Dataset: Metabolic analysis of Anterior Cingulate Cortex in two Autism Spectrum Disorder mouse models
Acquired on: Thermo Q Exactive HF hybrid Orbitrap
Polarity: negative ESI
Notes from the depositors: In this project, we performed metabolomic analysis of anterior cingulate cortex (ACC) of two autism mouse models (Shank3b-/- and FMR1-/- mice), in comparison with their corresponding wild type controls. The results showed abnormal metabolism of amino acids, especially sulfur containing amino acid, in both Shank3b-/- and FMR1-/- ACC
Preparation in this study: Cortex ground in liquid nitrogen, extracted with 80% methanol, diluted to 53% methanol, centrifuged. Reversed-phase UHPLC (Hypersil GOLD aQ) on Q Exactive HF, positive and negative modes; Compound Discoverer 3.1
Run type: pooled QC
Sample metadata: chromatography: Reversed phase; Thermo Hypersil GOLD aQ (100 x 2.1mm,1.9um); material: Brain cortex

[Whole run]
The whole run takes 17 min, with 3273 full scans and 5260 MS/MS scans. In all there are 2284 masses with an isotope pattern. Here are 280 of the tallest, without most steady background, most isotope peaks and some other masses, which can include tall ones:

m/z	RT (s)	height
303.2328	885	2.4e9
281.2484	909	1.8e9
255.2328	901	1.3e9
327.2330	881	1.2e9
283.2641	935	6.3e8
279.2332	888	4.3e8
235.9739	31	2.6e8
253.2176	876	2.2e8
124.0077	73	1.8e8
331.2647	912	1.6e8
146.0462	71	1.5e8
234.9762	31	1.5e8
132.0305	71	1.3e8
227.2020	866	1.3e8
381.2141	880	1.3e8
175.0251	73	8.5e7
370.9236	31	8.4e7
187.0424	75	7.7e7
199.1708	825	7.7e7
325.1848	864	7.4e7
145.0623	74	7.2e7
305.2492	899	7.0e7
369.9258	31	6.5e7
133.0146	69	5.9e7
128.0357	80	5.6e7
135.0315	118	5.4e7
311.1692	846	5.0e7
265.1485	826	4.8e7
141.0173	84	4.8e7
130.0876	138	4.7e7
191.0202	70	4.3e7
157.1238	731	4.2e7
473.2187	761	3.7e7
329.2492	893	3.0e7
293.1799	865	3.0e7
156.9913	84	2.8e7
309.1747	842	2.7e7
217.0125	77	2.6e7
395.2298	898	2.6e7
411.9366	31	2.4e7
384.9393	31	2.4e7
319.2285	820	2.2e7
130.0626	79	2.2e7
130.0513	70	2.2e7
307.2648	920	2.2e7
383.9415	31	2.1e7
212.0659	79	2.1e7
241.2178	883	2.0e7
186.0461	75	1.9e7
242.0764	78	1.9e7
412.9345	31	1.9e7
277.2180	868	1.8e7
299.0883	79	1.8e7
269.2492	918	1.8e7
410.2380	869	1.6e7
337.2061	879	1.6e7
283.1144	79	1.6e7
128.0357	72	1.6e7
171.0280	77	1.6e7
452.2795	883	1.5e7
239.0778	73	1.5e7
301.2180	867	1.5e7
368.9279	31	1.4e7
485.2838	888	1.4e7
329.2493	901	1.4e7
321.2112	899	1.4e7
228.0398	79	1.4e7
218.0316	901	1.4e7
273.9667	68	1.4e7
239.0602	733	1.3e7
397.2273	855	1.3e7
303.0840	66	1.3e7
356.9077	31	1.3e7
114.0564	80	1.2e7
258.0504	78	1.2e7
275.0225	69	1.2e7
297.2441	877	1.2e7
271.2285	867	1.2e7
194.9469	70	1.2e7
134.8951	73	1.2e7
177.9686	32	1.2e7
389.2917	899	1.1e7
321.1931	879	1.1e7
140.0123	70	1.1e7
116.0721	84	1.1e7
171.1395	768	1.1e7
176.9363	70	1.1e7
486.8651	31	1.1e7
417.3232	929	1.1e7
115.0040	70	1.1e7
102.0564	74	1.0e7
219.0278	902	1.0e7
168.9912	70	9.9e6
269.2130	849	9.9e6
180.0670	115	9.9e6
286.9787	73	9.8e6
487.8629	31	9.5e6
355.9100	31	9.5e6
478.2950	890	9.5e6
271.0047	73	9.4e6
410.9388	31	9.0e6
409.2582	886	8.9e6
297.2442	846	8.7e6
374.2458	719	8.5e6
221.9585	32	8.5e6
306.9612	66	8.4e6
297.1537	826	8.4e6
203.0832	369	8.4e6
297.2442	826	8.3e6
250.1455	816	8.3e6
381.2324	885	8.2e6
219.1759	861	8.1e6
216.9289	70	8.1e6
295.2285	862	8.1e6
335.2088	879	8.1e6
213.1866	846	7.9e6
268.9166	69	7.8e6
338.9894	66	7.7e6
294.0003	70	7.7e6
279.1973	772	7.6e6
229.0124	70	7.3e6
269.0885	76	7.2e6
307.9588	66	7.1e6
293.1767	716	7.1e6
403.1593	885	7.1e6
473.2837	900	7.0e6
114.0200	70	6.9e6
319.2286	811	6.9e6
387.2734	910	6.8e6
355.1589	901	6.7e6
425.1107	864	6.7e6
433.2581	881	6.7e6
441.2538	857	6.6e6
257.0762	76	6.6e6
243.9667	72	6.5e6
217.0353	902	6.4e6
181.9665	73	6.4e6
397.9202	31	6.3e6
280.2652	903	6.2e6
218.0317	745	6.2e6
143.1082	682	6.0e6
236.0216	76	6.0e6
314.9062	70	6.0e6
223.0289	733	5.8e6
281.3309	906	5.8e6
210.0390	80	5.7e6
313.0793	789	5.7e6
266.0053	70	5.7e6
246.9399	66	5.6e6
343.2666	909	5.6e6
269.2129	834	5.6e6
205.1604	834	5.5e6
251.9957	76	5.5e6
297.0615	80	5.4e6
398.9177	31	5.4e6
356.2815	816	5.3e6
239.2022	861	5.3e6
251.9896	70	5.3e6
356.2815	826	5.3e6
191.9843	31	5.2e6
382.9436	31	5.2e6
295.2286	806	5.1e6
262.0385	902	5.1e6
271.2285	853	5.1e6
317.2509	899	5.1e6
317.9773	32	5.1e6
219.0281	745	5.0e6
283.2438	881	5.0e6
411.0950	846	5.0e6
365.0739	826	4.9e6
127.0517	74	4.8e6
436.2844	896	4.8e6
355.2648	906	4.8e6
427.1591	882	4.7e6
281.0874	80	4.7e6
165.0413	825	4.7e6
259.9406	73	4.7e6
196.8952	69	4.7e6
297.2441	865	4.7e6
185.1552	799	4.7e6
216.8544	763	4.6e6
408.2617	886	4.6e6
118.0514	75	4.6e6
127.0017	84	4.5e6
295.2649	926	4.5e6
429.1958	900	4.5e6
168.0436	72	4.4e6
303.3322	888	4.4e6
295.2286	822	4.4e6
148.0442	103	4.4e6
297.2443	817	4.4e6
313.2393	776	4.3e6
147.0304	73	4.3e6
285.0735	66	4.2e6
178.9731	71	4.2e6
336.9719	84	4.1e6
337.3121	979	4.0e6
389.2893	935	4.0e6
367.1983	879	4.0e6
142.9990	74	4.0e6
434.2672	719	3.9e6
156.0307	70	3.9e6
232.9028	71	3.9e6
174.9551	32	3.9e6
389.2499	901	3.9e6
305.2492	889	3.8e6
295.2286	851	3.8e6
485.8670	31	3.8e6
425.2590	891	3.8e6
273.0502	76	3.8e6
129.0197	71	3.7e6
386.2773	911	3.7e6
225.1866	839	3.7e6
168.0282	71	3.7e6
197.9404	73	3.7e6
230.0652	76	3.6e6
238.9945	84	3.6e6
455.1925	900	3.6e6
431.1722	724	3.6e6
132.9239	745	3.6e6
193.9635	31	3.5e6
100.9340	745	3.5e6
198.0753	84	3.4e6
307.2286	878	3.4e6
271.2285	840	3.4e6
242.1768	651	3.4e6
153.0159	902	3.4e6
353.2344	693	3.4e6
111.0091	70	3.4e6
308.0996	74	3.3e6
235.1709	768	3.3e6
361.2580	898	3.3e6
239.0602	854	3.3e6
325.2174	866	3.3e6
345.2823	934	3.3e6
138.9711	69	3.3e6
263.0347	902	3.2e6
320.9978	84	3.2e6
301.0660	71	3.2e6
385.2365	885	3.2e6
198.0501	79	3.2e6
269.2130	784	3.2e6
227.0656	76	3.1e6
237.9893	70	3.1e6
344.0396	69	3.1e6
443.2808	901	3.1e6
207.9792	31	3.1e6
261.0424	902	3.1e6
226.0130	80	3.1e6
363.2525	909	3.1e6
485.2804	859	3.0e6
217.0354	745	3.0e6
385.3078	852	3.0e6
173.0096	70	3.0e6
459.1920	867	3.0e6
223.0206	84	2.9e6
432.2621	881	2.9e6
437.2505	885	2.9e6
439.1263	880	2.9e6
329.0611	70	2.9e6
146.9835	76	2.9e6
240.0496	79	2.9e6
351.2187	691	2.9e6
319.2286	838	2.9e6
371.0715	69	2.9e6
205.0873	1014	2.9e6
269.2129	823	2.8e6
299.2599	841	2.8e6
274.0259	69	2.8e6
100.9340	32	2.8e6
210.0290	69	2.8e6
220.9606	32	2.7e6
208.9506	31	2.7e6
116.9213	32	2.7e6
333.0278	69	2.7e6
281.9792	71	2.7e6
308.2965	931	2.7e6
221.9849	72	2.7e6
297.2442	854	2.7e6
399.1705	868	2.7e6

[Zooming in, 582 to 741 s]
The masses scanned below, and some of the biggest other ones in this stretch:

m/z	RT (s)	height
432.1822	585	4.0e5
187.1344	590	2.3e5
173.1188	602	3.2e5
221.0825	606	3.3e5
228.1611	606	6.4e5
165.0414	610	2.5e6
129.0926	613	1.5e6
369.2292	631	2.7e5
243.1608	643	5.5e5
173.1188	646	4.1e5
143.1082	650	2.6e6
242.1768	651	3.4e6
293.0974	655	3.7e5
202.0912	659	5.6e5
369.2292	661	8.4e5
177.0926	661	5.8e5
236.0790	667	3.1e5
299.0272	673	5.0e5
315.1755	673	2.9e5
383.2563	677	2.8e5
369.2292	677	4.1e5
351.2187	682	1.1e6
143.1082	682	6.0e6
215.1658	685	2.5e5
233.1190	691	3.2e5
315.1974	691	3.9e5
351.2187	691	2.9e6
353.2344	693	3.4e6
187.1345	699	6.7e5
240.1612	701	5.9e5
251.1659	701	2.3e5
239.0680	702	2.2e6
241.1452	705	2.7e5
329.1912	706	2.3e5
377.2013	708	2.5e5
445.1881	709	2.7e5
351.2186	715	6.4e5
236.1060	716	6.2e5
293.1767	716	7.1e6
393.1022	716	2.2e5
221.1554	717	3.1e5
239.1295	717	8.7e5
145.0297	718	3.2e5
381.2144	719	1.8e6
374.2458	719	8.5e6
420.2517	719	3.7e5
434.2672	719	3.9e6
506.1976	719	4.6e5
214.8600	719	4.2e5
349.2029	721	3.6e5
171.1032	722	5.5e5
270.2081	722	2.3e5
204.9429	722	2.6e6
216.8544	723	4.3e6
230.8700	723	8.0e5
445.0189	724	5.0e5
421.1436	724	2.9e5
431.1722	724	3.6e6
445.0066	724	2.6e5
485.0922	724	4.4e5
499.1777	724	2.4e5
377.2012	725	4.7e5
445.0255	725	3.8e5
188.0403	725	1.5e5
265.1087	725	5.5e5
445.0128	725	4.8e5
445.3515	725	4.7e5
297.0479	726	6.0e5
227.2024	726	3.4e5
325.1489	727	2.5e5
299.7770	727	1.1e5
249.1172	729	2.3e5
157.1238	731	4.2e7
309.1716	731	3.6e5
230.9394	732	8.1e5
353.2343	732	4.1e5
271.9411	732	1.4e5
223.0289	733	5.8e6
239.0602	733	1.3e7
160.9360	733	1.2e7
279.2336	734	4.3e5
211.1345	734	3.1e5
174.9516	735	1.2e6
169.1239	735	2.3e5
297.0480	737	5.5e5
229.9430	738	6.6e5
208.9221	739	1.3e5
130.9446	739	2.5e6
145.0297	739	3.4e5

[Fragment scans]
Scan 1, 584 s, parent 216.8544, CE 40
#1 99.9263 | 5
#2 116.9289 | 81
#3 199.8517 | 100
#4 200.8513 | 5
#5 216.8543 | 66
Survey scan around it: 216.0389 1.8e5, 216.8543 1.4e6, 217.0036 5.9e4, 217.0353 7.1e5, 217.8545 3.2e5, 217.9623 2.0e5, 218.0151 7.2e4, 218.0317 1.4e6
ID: Reads as inorganic or metal-containing ion. (p = 0.80)

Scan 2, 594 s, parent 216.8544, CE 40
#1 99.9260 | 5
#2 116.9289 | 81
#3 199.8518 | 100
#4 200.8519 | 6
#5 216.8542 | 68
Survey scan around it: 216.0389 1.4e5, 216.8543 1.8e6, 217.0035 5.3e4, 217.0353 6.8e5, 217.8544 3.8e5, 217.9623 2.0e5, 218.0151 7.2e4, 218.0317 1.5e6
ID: Reads as inorganic or metal-containing ion. (p = 0.80)

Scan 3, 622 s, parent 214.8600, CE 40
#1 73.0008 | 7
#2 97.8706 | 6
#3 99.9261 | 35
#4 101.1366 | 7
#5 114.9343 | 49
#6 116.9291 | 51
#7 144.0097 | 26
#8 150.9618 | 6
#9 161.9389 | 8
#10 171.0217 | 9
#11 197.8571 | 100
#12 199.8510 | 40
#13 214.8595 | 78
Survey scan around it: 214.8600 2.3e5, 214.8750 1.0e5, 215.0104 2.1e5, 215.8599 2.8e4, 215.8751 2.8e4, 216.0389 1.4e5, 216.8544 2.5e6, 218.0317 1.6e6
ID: Reads as inorganic or metal-containing ion. (p = 0.80) The spectrum may be mixed.

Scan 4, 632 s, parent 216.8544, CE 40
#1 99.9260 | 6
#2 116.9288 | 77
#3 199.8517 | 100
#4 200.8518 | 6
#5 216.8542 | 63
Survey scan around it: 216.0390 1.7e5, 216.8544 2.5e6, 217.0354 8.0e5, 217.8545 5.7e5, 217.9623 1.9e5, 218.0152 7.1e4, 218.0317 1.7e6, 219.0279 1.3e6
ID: Reads as inorganic or metal-containing ion. (p = 0.80)

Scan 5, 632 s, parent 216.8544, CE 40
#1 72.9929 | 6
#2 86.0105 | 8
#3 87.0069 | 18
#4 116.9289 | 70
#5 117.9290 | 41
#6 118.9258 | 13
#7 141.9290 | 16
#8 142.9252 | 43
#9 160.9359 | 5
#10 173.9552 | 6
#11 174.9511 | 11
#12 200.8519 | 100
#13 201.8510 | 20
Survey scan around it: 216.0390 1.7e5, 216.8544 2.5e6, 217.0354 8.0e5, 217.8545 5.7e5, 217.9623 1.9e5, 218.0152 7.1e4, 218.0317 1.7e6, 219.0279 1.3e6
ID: Reads as inorganic or metal-containing ion. (p = 0.80)

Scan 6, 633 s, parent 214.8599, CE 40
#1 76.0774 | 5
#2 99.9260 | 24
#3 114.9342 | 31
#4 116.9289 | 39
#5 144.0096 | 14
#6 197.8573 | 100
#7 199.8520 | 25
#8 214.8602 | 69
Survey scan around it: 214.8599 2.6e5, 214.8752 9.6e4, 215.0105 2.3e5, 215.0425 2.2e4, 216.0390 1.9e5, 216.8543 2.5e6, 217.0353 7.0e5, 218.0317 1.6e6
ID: Reads as inorganic or metal-containing ion. (p = 0.80) The spectrum may be mixed.

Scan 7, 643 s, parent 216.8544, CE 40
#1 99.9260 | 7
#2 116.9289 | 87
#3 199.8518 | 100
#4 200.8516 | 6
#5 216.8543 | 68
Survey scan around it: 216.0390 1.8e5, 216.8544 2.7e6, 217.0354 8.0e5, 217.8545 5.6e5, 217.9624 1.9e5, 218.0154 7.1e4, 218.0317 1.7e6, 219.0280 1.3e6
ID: Reads as inorganic or metal-containing ion. (p = 0.80)

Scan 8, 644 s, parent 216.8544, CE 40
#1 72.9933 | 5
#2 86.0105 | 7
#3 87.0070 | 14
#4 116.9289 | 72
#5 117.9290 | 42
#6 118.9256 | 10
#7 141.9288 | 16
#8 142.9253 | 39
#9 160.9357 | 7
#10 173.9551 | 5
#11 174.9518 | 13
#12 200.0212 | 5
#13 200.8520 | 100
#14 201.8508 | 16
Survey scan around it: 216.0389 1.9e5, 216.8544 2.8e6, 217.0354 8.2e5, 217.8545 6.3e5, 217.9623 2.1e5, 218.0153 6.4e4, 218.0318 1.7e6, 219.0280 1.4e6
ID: Reads as inorganic or metal-containing ion. (p = 0.80)

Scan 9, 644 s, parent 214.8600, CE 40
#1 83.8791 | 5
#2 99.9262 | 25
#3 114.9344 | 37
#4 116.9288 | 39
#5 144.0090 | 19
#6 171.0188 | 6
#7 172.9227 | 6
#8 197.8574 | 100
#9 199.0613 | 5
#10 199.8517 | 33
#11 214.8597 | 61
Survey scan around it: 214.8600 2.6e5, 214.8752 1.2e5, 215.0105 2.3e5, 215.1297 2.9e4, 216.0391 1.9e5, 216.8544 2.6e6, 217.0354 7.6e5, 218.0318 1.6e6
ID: Reads as inorganic or metal-containing ion. (p = 0.80) The spectrum may be mixed.

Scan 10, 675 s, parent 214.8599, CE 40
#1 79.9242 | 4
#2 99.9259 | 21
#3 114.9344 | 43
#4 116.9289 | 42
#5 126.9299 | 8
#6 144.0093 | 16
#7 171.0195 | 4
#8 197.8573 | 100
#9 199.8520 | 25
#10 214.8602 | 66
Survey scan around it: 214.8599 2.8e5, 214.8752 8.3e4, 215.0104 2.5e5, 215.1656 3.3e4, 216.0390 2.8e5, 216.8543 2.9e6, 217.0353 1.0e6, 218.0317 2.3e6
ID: Reads as inorganic or metal-containing ion. (p = 0.80) The spectrum may be mixed.

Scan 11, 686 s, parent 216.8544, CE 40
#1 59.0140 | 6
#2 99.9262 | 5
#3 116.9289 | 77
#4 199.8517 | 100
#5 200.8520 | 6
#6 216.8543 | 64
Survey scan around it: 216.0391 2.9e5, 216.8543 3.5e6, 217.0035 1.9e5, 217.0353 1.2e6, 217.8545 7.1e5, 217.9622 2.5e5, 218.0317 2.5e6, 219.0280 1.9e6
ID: Reads as inorganic or metal-containing ion. (p = 0.80)

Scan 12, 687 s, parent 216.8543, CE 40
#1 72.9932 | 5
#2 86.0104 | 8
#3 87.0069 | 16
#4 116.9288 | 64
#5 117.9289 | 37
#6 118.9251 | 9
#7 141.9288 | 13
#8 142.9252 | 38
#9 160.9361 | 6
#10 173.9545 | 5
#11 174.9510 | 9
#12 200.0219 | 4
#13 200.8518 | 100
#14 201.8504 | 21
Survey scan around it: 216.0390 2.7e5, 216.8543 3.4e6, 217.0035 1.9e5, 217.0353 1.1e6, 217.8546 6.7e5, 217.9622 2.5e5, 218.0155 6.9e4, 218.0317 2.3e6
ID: Reads as inorganic or metal-containing ion. (p = 0.80)

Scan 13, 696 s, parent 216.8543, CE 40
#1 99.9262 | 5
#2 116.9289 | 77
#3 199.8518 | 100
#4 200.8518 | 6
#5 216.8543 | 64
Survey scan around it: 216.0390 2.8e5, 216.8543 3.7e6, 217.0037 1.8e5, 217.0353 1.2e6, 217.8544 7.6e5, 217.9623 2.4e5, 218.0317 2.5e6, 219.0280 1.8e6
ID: Reads as inorganic or metal-containing ion. (p = 0.80)

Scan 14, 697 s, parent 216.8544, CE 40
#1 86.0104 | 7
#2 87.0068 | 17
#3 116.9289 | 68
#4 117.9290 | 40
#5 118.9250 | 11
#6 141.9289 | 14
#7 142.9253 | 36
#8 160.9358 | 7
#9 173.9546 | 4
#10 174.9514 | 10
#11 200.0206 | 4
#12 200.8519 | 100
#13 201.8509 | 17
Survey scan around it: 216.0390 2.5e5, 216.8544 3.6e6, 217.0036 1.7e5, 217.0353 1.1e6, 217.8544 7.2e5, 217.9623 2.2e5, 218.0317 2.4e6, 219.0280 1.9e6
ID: Reads as inorganic or metal-containing ion. (p = 0.80)

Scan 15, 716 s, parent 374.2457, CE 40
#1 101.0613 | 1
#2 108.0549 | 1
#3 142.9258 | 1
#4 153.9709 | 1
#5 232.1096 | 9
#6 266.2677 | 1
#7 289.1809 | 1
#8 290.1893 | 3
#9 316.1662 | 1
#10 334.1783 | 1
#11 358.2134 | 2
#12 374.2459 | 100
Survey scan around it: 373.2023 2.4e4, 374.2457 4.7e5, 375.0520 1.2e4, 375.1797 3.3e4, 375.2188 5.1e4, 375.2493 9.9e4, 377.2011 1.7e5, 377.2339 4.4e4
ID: Ion formula C21H32N3O3-; adduct and structure open. (p = 0.90).
Fragment ions: 101.0613 C5H9O2-; 232.1096 C12H14N3O2- loss of C9H18O; 289.1809 C18H25O3- loss of C3H7N3; 290.1893 C18H26O3-•; 358.2134 C20H28N3O3- loss of CH4; 374.2459 C21H32N3O3- (precursor)

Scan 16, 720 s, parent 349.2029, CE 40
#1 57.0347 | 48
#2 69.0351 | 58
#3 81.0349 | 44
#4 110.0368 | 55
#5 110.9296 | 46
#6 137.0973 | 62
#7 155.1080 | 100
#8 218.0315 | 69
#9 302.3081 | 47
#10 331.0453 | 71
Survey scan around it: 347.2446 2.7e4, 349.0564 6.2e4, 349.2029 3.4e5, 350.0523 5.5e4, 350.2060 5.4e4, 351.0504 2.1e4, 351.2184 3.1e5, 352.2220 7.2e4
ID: Ion formula C20H29O5-; adduct and structure open. (p = 0.93).
Chance of each structure for C20H30O5 [M-H]-: 11-Deoxydiaporthein A, C=CC1(C)C=C2C(O)C3(O)OCC4(CCCC(C)(C)C34O)C2(O)CC1 (0.12); C=C1CCC2C(C)(CO)C(O)CCC2(C)C1C=CC(=CCO)C(=O)O (0.04); none of these (0.84)
Fragment ions: 57.0347 C3H5O-; 69.0351 C4H5O-; 81.0349 C5H5O-; 110.0368 C6H6O2-•; 137.0973 C9H13O-; 155.1080 C9H15O2- loss of C11H14O3

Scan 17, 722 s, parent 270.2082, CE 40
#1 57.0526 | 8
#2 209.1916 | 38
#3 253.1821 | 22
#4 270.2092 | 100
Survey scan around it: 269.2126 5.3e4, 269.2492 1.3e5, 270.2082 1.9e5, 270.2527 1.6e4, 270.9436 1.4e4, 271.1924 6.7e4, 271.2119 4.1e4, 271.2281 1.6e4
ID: Ion formula C15H28NO3-; adduct and structure open. (p = 0.97).
Fragment ions: 209.1916 C14H25O- loss of CH3NO2; 253.1821 C15H25O3- loss of NH3; 270.2092 C15H28NO3- (precursor)

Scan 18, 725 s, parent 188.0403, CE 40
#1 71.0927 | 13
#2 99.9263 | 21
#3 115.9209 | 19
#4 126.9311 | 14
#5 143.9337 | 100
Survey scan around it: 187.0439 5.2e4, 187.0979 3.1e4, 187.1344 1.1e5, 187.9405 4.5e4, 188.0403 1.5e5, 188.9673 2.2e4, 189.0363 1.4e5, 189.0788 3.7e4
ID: Reads as inorganic or metal-containing ion. This scan alone may not settle the call. (p = 0.78)

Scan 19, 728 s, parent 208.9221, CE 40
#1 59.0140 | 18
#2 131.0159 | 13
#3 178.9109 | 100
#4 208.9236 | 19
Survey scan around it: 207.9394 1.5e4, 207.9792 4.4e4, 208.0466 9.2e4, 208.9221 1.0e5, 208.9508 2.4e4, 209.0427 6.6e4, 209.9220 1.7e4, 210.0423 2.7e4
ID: Reads as inorganic or metal-containing ion. This scan alone may not settle the call. (p = 0.78) The spectrum may be mixed.

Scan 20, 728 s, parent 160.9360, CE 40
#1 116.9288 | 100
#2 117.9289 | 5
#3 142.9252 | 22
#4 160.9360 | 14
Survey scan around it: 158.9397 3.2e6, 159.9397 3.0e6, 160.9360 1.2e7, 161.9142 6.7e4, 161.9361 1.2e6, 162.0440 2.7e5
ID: Reads as inorganic or metal-containing ion. (p = 0.80)

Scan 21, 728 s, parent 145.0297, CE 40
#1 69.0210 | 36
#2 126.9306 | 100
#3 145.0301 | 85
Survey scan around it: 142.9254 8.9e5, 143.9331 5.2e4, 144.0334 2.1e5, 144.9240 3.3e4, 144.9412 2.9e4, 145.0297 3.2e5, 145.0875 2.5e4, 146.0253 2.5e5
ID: Ion formula C9H5O2-; adduct and structure open. This scan alone may not settle the call.

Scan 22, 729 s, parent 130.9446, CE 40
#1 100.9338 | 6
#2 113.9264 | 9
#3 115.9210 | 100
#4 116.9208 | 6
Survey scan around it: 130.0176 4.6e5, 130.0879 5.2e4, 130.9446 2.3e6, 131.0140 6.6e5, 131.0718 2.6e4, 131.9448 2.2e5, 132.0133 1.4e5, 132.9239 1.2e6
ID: Reads as inorganic or metal-containing ion. (p = 0.80)

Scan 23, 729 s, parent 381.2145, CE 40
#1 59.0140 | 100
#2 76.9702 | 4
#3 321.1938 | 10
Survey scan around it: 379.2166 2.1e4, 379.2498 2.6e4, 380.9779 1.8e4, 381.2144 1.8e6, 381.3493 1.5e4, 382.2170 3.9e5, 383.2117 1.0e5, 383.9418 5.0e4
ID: Tentative composition C17H33O9-. This scan alone may not settle the call. (p = 0.76).
Fragment ions: 59.0140 C2H3O2-; 321.1938 C15H29O7- loss of C2H4O2

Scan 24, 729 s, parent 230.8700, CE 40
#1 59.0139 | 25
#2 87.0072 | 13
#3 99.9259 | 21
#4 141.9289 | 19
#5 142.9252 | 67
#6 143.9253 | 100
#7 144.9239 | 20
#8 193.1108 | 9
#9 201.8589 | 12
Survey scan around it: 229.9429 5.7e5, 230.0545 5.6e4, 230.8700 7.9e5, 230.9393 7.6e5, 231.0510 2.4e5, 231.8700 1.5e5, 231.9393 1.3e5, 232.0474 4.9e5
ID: Reads as inorganic or metal-containing ion. (p = 0.80) The spectrum may be mixed.

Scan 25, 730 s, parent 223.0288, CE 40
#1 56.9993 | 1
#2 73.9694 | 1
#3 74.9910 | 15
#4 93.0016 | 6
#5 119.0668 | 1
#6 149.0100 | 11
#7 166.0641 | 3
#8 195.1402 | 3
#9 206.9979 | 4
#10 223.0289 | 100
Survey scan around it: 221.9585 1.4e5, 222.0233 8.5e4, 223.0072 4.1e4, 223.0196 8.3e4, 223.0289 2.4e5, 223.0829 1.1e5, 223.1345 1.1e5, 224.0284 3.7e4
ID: Candidate ion formulas, none certain: C7H11O6S- 0.86. The first would be C7H12O6S as [M-H]-. If C7H11O6S-: fragments: 206.9979 C6H7O6S-, 149.0100 C4H5O6-, 93.0016 C2H5O2S-, 74.9910 C2H3OS-, 56.9993 C2HO2-. The spectrum may be mixed.

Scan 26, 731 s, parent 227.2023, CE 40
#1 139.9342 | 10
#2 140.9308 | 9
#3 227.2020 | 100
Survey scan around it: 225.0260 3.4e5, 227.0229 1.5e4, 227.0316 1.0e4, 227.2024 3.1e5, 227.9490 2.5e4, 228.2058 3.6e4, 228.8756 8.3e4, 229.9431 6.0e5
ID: Ion formula C14H27O2-; adduct and structure open.

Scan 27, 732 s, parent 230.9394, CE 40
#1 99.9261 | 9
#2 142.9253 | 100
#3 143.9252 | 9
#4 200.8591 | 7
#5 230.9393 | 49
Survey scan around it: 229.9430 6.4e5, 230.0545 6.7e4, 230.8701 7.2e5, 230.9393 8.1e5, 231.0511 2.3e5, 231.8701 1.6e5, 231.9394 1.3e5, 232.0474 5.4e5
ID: Reads as inorganic or metal-containing ion. (p = 0.80) The spectrum may be mixed.

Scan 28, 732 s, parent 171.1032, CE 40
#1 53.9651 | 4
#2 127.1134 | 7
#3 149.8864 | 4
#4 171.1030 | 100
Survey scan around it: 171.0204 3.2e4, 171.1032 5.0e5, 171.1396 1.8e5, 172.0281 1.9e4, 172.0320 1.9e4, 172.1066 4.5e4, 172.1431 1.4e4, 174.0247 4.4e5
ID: Ion formula C9H15O3-; adduct and structure open.

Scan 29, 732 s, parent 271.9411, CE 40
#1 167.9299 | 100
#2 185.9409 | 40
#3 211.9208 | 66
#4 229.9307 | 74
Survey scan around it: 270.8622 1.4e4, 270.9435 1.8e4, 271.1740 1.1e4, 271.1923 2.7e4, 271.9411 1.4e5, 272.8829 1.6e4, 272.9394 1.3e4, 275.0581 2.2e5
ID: Reads as inorganic or metal-containing ion. (p = 0.80)

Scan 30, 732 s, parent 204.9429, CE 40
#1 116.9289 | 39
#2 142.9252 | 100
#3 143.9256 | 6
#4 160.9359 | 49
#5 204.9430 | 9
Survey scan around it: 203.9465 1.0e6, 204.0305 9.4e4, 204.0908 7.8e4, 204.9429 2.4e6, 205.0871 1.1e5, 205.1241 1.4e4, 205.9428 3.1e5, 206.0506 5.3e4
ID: Reads as inorganic or metal-containing ion. (p = 0.80)

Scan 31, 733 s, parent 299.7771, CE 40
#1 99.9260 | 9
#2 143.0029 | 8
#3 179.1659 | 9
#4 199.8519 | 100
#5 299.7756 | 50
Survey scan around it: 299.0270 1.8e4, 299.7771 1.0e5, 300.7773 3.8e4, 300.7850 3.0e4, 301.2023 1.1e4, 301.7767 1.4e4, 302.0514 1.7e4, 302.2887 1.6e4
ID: Reads as inorganic or metal-containing ion. (p = 0.65)

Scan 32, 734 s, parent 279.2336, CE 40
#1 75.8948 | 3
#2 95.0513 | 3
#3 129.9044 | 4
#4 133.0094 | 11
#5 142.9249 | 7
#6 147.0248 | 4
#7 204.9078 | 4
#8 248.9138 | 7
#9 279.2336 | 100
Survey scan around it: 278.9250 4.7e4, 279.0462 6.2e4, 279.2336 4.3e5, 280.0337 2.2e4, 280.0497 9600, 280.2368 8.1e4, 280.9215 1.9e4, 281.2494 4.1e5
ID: Ion formula C18H31O2-; adduct and structure open.

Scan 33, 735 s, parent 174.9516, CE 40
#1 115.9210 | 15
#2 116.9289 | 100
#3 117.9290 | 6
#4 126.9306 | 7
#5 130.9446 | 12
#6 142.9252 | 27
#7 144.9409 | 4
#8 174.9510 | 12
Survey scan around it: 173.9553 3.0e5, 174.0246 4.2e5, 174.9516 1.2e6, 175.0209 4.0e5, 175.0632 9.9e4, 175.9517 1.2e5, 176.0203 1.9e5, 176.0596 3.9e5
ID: Reads as inorganic or metal-containing ion. (p = 0.80)

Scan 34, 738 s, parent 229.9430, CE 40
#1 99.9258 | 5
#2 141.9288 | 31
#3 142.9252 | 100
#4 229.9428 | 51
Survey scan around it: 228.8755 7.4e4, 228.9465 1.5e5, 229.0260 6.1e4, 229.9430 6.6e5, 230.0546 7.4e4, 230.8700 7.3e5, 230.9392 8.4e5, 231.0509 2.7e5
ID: Reads as inorganic or metal-containing ion. (p = 0.80)

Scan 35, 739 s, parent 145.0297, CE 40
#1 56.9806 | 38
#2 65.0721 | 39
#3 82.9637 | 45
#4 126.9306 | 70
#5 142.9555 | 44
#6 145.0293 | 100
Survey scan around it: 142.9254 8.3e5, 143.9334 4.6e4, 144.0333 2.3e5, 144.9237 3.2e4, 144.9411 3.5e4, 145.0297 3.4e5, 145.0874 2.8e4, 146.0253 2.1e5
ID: Ion formula C9H5O2-; adduct and structure open. Much of the strong signal is not assigned to this ion.

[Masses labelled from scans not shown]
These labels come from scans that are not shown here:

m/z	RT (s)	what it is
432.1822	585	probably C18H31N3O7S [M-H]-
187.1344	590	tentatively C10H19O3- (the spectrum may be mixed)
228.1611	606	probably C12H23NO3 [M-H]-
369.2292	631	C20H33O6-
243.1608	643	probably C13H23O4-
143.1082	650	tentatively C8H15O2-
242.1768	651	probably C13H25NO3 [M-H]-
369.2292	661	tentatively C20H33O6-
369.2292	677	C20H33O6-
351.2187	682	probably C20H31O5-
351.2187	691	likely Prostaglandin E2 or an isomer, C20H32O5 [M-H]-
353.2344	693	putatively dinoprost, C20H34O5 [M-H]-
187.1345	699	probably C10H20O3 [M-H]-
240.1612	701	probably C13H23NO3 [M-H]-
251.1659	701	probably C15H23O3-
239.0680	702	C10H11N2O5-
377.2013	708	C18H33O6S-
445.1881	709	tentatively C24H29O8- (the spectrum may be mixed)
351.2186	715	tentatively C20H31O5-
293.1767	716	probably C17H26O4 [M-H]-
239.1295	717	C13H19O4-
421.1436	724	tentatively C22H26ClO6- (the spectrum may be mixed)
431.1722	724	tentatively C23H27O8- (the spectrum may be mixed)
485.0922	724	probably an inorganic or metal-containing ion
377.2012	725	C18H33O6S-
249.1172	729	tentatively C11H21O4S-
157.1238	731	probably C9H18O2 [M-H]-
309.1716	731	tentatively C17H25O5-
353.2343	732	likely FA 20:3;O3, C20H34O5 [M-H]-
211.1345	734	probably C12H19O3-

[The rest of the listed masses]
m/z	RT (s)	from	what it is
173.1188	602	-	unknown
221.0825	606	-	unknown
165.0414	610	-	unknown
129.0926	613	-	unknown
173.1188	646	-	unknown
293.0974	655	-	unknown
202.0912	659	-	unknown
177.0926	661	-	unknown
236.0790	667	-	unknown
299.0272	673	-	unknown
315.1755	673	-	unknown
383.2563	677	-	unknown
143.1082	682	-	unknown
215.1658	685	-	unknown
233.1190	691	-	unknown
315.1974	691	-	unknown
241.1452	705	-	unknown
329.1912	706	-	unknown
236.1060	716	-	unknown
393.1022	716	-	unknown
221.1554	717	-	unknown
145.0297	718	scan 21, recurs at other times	probably C9H5O2- (perhaps background, or a peak's tail)
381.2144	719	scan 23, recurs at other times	tentatively C17H33O9- (perhaps background, or a peak's tail)
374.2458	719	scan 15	C21H32N3O3-, which with 420.2517 and 434.2672 fits [M-H]- of C21H33N3O3
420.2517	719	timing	probably [M+HCOO]- of the molecule that gives 374.2458 (C21H33N3O3)
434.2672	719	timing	probably [M+CH3COO]- of the molecule that gives 374.2458 (C21H33N3O3)
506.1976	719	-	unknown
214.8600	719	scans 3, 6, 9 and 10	probably an inorganic or metal-containing ion
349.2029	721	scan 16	C20H29O5-
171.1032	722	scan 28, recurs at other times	probably C9H15O3- (perhaps background, or a peak's tail)
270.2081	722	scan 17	C15H28NO3-
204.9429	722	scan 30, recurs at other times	probably an inorganic or metal-containing ion (perhaps background, or a peak's tail)
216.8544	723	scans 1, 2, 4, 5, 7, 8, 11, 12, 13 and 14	probably an inorganic or metal-containing ion
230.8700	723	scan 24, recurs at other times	probably an inorganic or metal-containing ion (perhaps background, or a peak's tail)
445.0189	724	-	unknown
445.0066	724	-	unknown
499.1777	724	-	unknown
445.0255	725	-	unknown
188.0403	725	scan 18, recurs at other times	probably an inorganic or metal-containing ion (perhaps background, or a peak's tail)
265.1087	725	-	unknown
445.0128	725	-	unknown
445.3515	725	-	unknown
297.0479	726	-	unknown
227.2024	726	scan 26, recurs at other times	probably C14H27O2- (perhaps background, or a peak's tail)
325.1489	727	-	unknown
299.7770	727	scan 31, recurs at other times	probably an inorganic or metal-containing ion (perhaps background, or a peak's tail)
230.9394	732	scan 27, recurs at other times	probably an inorganic or metal-containing ion (perhaps background, or a peak's tail)
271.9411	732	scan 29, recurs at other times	probably an inorganic or metal-containing ion (perhaps background, or a peak's tail)
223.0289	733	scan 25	unknown
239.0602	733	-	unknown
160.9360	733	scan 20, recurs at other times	probably an inorganic or metal-containing ion (perhaps background, or a peak's tail)
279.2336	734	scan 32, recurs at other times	probably C18H31O2- (perhaps background, or a peak's tail)
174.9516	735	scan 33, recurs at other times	probably an inorganic or metal-containing ion (perhaps background, or a peak's tail)
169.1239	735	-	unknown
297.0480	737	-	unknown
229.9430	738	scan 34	probably an inorganic or metal-containing ion
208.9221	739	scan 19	probably an inorganic or metal-containing ion
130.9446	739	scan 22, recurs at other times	probably an inorganic or metal-containing ion (perhaps background, or a peak's tail)
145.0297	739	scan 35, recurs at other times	probably C9H5O2- (the spectrum may be mixed) (perhaps background, or a peak's tail)

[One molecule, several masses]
- At 719 s, 3 masses probably come from one molecule, C21H33N3O3: 374.2458 [M-H]-, 420.2517 [M+HCOO]- and 434.2672 [M+CH3COO]-.